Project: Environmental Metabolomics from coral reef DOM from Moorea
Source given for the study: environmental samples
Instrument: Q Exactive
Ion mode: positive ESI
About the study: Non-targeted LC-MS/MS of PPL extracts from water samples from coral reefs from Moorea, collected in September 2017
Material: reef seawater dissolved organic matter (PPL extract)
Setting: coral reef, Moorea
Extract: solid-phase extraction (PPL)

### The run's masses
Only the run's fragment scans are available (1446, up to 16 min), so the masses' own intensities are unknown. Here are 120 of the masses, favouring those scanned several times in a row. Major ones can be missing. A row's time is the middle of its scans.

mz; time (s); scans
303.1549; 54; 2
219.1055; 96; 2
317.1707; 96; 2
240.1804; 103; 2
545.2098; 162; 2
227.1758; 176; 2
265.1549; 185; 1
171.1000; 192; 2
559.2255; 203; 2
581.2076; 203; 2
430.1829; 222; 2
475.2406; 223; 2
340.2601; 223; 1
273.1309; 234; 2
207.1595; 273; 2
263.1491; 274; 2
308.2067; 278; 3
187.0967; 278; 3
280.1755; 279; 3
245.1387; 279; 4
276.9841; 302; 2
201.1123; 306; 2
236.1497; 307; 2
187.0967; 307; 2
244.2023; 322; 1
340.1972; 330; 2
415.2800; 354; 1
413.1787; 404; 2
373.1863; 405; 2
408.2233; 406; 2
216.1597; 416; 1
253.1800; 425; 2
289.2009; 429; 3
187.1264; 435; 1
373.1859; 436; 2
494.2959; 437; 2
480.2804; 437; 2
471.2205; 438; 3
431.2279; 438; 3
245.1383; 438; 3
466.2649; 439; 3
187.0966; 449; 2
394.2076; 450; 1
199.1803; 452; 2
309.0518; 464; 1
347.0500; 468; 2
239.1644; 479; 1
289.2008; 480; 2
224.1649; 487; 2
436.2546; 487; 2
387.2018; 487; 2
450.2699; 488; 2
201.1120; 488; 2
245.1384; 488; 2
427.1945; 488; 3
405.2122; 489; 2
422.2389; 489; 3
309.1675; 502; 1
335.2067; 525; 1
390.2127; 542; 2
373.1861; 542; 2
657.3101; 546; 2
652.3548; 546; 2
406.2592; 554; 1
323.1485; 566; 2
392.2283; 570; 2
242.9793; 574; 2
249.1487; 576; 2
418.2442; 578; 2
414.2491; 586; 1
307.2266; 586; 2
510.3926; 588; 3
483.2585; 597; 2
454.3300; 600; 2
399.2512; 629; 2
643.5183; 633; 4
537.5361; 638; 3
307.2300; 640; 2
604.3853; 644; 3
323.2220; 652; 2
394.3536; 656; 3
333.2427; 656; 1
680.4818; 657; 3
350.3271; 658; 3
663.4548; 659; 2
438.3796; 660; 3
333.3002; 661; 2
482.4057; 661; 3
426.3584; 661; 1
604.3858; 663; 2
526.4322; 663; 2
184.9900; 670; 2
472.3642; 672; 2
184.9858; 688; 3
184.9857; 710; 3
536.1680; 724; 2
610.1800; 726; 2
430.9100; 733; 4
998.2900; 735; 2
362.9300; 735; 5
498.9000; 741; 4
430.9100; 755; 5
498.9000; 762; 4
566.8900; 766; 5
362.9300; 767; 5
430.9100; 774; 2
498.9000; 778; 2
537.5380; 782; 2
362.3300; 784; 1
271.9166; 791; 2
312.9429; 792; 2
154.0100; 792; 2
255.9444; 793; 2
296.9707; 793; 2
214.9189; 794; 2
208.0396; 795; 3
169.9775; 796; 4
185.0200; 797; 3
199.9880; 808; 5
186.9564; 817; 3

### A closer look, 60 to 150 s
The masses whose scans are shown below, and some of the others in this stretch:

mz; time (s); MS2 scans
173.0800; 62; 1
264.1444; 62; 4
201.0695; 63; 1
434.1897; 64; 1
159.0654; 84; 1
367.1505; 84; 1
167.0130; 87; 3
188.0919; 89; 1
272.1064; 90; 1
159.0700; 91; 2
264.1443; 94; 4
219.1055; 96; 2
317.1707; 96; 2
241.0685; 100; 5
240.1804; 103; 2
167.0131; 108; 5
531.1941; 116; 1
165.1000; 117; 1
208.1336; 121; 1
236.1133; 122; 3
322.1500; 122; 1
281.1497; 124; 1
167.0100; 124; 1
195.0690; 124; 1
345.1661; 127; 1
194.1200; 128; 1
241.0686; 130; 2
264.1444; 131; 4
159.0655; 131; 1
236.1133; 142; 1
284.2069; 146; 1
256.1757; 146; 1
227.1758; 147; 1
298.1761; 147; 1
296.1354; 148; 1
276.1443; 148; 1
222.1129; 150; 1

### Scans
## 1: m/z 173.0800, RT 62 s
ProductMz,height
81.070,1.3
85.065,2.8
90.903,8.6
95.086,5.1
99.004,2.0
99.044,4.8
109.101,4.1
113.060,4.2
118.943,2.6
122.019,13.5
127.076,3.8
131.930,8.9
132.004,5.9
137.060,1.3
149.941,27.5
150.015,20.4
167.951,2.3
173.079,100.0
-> Losses from the precursor: C2H4O2 to 113.060. Fragments with one fitting formula: 127.076 C7H11O2+, 113.060 C6H9O2+, 99.044 C5H7O2+, 95.086 C7H11+, 85.065 C5H9O+. Formula: undetermined. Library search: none.

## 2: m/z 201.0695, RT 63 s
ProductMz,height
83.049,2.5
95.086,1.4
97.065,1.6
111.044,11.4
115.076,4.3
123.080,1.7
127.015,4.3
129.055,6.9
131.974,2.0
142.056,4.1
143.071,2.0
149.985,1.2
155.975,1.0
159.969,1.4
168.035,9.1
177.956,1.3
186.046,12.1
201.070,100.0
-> Tentative composition C8H13N2O2S+. A better scan would help confirm this. (p = 0.74).
Peak formulas, by exact mass:
201.070 C8H13N2O2S+ (precursor)
186.046 C7H10N2O2S+•
168.035 C7H8N2OS+•
123.080 C8H11O+
115.076 C6H11O2+
111.044 C6H7O2+
97.065 C6H9O+
95.086 C7H11+
83.049 C5H7O+

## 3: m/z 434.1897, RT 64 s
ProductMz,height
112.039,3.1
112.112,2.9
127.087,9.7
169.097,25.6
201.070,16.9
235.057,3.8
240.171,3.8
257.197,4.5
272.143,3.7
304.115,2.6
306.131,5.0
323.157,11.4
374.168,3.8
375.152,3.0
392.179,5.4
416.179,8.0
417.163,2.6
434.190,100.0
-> C17H32N5O4S2+; most likely C17H31N5O4S2 as [M+H]+. No structure assigned. (p = 0.86). Class: Carboxylic acids and derivatives.
Peak formulas, by exact mass:
434.190 C17H32N5O4S2+ (precursor)
417.163 C17H29N4O4S2+
416.179 C17H30N5O3S2+
392.179 C15H30N5O3S2+
375.152 C15H27N4O3S2+
374.168 C15H28N5O2S2+
323.157 C12H27N4O2S2+
306.131 C12H24N3O2S2+
304.115 C12H22N3O2S2+
272.143 C12H22N3O2S+
257.197 C12H25N4O2+
240.171 C12H22N3O2+
169.097 C8H13N2O2+
127.087 C6H11N2O+
112.112 C7H14N+
112.039 C5H6NO2+

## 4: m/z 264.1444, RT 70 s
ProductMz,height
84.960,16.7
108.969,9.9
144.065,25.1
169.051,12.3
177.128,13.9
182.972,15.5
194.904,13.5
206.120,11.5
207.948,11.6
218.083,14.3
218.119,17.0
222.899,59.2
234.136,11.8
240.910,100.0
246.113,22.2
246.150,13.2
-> Composition C11H22NO6+; not identified further. A better scan would help confirm this.

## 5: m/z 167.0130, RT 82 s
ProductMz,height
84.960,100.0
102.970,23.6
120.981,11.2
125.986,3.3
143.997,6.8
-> Likely inorganic or metal-containing ion. (p = 0.80)

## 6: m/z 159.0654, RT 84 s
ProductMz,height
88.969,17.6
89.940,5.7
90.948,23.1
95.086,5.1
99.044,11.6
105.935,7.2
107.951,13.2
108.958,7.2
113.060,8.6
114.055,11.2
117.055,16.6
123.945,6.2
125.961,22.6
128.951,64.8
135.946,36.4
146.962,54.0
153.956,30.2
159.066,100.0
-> Tentative composition C7H11O4+. May be an in-source fragment. Much of the strong signal is not assigned to this ion.

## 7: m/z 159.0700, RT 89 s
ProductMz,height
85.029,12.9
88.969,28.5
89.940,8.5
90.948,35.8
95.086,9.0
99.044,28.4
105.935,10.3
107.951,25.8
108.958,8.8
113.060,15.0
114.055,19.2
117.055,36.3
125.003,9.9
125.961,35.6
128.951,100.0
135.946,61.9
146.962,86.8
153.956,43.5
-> Likely inorganic or metal-containing ion. A better scan would help confirm this. (p = 0.78)

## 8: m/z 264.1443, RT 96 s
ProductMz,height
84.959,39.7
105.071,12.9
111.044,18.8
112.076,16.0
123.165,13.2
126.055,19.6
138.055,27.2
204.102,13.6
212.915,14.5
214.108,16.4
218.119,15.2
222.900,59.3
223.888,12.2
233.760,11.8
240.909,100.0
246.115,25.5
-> Composition C11H22NO6+; not identified further. A better scan would help confirm this.

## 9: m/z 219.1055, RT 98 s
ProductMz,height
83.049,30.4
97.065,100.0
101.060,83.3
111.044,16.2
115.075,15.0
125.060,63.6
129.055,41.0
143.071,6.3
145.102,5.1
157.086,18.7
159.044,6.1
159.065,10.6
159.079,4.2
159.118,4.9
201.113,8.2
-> Tentative formulas, best first: C10H19O3S+, score 0.60. Assuming C10H19O3S+: fragment formulas: 157.086 C8H13O3+, 143.071 C7H11O3+, 129.055 C6H9O3+, 125.060 C7H9O2+, 115.075 C6H11O2+, 111.044 C6H7O2+, 101.060 C5H9O2+, 97.065 C6H9O+, 83.049 C5H7O+. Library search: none.

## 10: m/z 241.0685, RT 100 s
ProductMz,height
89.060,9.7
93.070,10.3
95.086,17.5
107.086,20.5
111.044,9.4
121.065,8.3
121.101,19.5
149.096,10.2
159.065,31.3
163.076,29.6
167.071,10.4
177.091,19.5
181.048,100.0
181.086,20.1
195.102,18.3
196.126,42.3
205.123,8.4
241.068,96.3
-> [M+Na]+ of C9H14O6; a weak lead is triacetin, CC(=O)OCC(COC(C)=O)OC(C)=O or something close to it. A better scan would help confirm this. (p = 0.58).
Peak formulas, by exact mass:
241.068 C9H14NaO6+ (precursor)
181.048 C7H10NaO4+
167.071 C9H11O3+
159.065 C7H11O4+
121.065 C8H9O+
111.044 C6H7O2+
95.086 C7H11+
93.070 C7H9+
89.060 C4H9O2+

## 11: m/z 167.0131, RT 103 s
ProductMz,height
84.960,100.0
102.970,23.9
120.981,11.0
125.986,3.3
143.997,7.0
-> Likely inorganic or metal-containing ion. (p = 0.80)

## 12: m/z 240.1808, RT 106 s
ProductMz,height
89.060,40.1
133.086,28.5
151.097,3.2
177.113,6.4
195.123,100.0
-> Likely 3,6,9,12-Tetraoxatetradecan-1-ol, CCOCCOCCOCCOCCO (C10H22O5, [M+NH4]+). (p = 0.72). Class: Organooxygen compounds.
Peak formulas, by exact mass:
195.123 C8H19O5+
177.113 C8H17O4+
89.060 C4H9O2+
Ranked candidates for C10H22O5 [M+NH4]+:
3,6,9,12-Tetraoxatetradecan-1-ol, CCOCCOCCOCCOCCO 0.72
not listed 0.28

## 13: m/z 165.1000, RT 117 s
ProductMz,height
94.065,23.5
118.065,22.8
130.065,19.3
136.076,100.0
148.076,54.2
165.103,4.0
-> C9H13N2O+; most likely C9H12N2O as [M+H]+. No structure assigned. (p = 0.90).
Peak formulas, by exact mass:
165.103 C9H13N2O+ (precursor)
148.076 C9H10NO+
136.076 C8H10NO+
130.065 C9H8N+
118.065 C8H8N+
94.065 C6H8N+
Ranked candidates for C9H12N2O [M+H]+:
Kynuramine, NCCC(=O)c1ccccc1N 0.37
not listed 0.63

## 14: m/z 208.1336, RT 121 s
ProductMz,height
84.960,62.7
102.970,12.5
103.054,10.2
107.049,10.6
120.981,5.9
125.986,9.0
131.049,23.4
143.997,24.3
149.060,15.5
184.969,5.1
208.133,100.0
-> Composition C12H18NO2+; not identified further.

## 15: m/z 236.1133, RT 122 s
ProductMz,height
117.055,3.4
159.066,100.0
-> Likely triacetin, CC(=O)OCC(COC(C)=O)OC(C)=O or a close isomer (C9H14O6, [M+NH4]+). (p = 0.75).
Peak formulas, by exact mass:
159.066 C7H11O4+
Ranked candidates for C9H14O6 [M+NH4]+:
triacetin, CC(=O)OCC(COC(C)=O)OC(C)=O 0.39
1,1-diacetyloxypropan-2-yl acetate, CC(=O)OC(C)C(OC(C)=O)OC(C)=O 0.04
not listed 0.57

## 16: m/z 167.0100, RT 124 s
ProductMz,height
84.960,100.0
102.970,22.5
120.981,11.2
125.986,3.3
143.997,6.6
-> Probably not a sample metabolite as such: calcium adduct ion, CaC3H8N2O2Na+. (p = 0.86)

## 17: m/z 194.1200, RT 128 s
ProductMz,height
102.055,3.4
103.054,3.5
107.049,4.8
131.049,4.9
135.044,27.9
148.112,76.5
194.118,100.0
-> C11H16NO2+; most likely C11H15NO2 as [M+H]+. No structure assigned. (p = 0.86).
Peak formulas, by exact mass:
194.118 C11H16NO2+ (precursor)
148.112 C10H14N+
135.044 C8H7O2+
131.049 C9H7O+
107.049 C7H7O+
103.054 C8H7+
102.055 C4H8NO2+

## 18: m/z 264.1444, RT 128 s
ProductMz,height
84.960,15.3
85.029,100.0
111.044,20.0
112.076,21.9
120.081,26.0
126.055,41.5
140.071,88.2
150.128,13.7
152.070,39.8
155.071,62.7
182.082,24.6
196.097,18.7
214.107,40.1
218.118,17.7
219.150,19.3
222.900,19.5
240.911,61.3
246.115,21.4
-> Tentative composition C11H22NO6+. (p = 0.56).
Peak formulas, by exact mass:
214.107 C10H16NO4+
196.097 C10H14NO3+
182.082 C9H12NO3+
155.071 C8H11O3+
152.070 C8H10NO2+
150.128 C10H16N+
140.071 C7H10NO2+
126.055 C6H8NO2+
120.081 C8H10N+
112.076 C6H10NO+
111.044 C6H7O2+
85.029 C4H5O2+
Ranked candidates for C11H21NO6 [M+H]+:
N-[6-(hydroxymethyl)-2,4,5-trimethoxyoxan-3-yl]acetamide, COC1OC(CO)C(OC)C(OC)C1NC(C)=O 0.14
CCOC1OC(CO)C(O)C(O)CC1NC(C)=O 0.04
not listed 0.82

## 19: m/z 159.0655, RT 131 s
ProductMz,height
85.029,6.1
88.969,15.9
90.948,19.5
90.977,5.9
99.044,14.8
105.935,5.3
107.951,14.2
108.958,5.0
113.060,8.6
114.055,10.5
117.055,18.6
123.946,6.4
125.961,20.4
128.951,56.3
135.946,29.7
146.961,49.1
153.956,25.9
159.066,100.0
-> Tentative composition C7H11O4+. May be an in-source fragment. Much of the strong signal is not assigned to this ion.

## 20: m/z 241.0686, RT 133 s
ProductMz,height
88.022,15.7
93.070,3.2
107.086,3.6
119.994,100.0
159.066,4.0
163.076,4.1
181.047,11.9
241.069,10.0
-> Tentative composition C9H14NaO6+. Much of the strong signal is not assigned to this ion.

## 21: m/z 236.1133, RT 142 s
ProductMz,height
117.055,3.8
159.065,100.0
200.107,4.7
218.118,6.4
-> Likely triacetin, CC(=O)OCC(COC(C)=O)OC(C)=O (C9H14O6, [M+NH4]+). (p = 0.81).
Peak formulas, by exact mass:
159.065 C7H11O4+
Ranked candidates for C9H14O6 [M+NH4]+:
triacetin, CC(=O)OCC(COC(C)=O)OC(C)=O 0.81
1,1-diacetyloxypropan-2-yl acetate, CC(=O)OC(C)C(OC(C)=O)OC(C)=O 0.04
not listed 0.15

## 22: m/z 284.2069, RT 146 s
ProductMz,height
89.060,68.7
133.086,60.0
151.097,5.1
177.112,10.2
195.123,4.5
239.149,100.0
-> Tentatively 3,6,9,12,15-Pentaoxaheptadecan-1-ol, CCOCCOCCOCCOCCOCCO (C12H26O6, [M+NH4]+). (p = 0.55). Class: Organooxygen compounds.
Peak formulas, by exact mass:
239.149 C10H23O6+
195.123 C8H19O5+
151.097 C6H15O4+
133.086 C6H13O3+
89.060 C4H9O2+
Ranked candidates for C12H26O6 [M+NH4]+:
3,6,9,12,15-Pentaoxaheptadecan-1-ol, CCOCCOCCOCCOCCOCCO 0.55
not listed 0.45

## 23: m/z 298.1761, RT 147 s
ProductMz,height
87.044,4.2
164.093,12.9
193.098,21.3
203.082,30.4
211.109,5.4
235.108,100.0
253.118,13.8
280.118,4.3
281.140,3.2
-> Tentative composition C14H24N3O4+. (p = 0.84).
Peak formulas, by exact mass:
253.118 C12H17N2O4+
235.108 C12H15N2O3+
211.109 C10H15N2O3+
203.082 C11H11N2O2+
193.098 C10H13N2O2+
87.044 C4H7O2+

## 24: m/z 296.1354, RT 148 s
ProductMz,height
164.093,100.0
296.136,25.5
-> C12H18N5O4+; most likely C12H17N5O4 as [M+H]+. No structure assigned. A better scan would help confirm this. (p = 0.92).
Peak formulas, by exact mass:
296.136 C12H18N5O4+ (precursor)
164.093 C7H10N5+
Ranked candidates for C12H17N5O4 [M+H]+:
N6,N6-Dimethyladenosine, CN(C)c1ncnc2c1ncn2C1OC(CO)C(O)C1O 0.10
n6-ethyladenosine, CCNc1ncnc2c1ncn2C1OC(CO)C(O)C1O 0.06
not listed 0.84

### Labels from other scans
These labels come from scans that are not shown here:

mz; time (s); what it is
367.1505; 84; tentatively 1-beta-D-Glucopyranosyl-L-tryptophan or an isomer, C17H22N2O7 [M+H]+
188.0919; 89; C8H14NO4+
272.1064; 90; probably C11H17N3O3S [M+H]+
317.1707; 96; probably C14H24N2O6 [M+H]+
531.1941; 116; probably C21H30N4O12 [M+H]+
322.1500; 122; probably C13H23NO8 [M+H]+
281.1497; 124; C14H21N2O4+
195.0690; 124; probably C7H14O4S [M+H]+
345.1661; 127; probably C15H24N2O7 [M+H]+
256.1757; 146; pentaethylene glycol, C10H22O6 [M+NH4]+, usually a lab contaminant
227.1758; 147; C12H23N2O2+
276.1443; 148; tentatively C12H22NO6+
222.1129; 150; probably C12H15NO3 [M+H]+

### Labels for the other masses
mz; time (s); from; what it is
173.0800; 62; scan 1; no label
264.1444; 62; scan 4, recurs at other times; probably C11H22NO6+ (perhaps background, or a peak's tail)
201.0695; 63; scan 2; tentatively C8H13N2O2S+
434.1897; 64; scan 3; probably C17H31N5O4S2 [M+H]+
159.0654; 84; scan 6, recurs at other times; tentatively C7H11O4+ (the spectrum may be mixed) (perhaps background, or a peak's tail)
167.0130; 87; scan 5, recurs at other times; probably an inorganic or metal-containing ion (perhaps background, or a peak's tail)
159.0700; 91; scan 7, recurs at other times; probably an inorganic or metal-containing ion (perhaps background, or a peak's tail)
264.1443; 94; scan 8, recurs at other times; probably C11H22NO6+ (perhaps background, or a peak's tail)
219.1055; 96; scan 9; no label
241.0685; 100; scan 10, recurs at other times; tentatively triacetin or an isomer, C9H14O6 [M+Na]+ (perhaps background, or a peak's tail)
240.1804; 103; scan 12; likely 3,6,9,12-Tetraoxatetradecan-1-ol, C10H22O5 [M+NH4]+, usually a lab contaminant
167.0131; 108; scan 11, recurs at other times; probably an inorganic or metal-containing ion (perhaps background, or a peak's tail)
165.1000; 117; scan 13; probably C9H12N2O [M+H]+
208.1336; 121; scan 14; probably C12H18NO2+
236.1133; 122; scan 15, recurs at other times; likely triacetin or an isomer, C9H14O6 [M+NH4]+ (perhaps background, or a peak's tail)
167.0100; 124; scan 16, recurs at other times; probably a calcium adduct ion (perhaps background, or a peak's tail)
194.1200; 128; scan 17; probably C11H15NO2 [M+H]+
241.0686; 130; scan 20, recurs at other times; tentatively C9H14NaO6+ (the spectrum may be mixed) (perhaps background, or a peak's tail)
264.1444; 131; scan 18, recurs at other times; tentatively C11H22NO6+ (perhaps background, or a peak's tail)
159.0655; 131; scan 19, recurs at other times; tentatively C7H11O4+ (the spectrum may be mixed) (perhaps background, or a peak's tail)
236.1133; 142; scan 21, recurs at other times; likely triacetin, C9H14O6 [M+NH4]+ (perhaps background, or a peak's tail)
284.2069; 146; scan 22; tentatively 3,6,9,12,15-Pentaoxaheptadecan-1-ol, C12H26O6 [M+NH4]+, usually a lab contaminant
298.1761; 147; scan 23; tentatively C14H24N3O4+
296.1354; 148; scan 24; probably C12H17N5O4 [M+H]+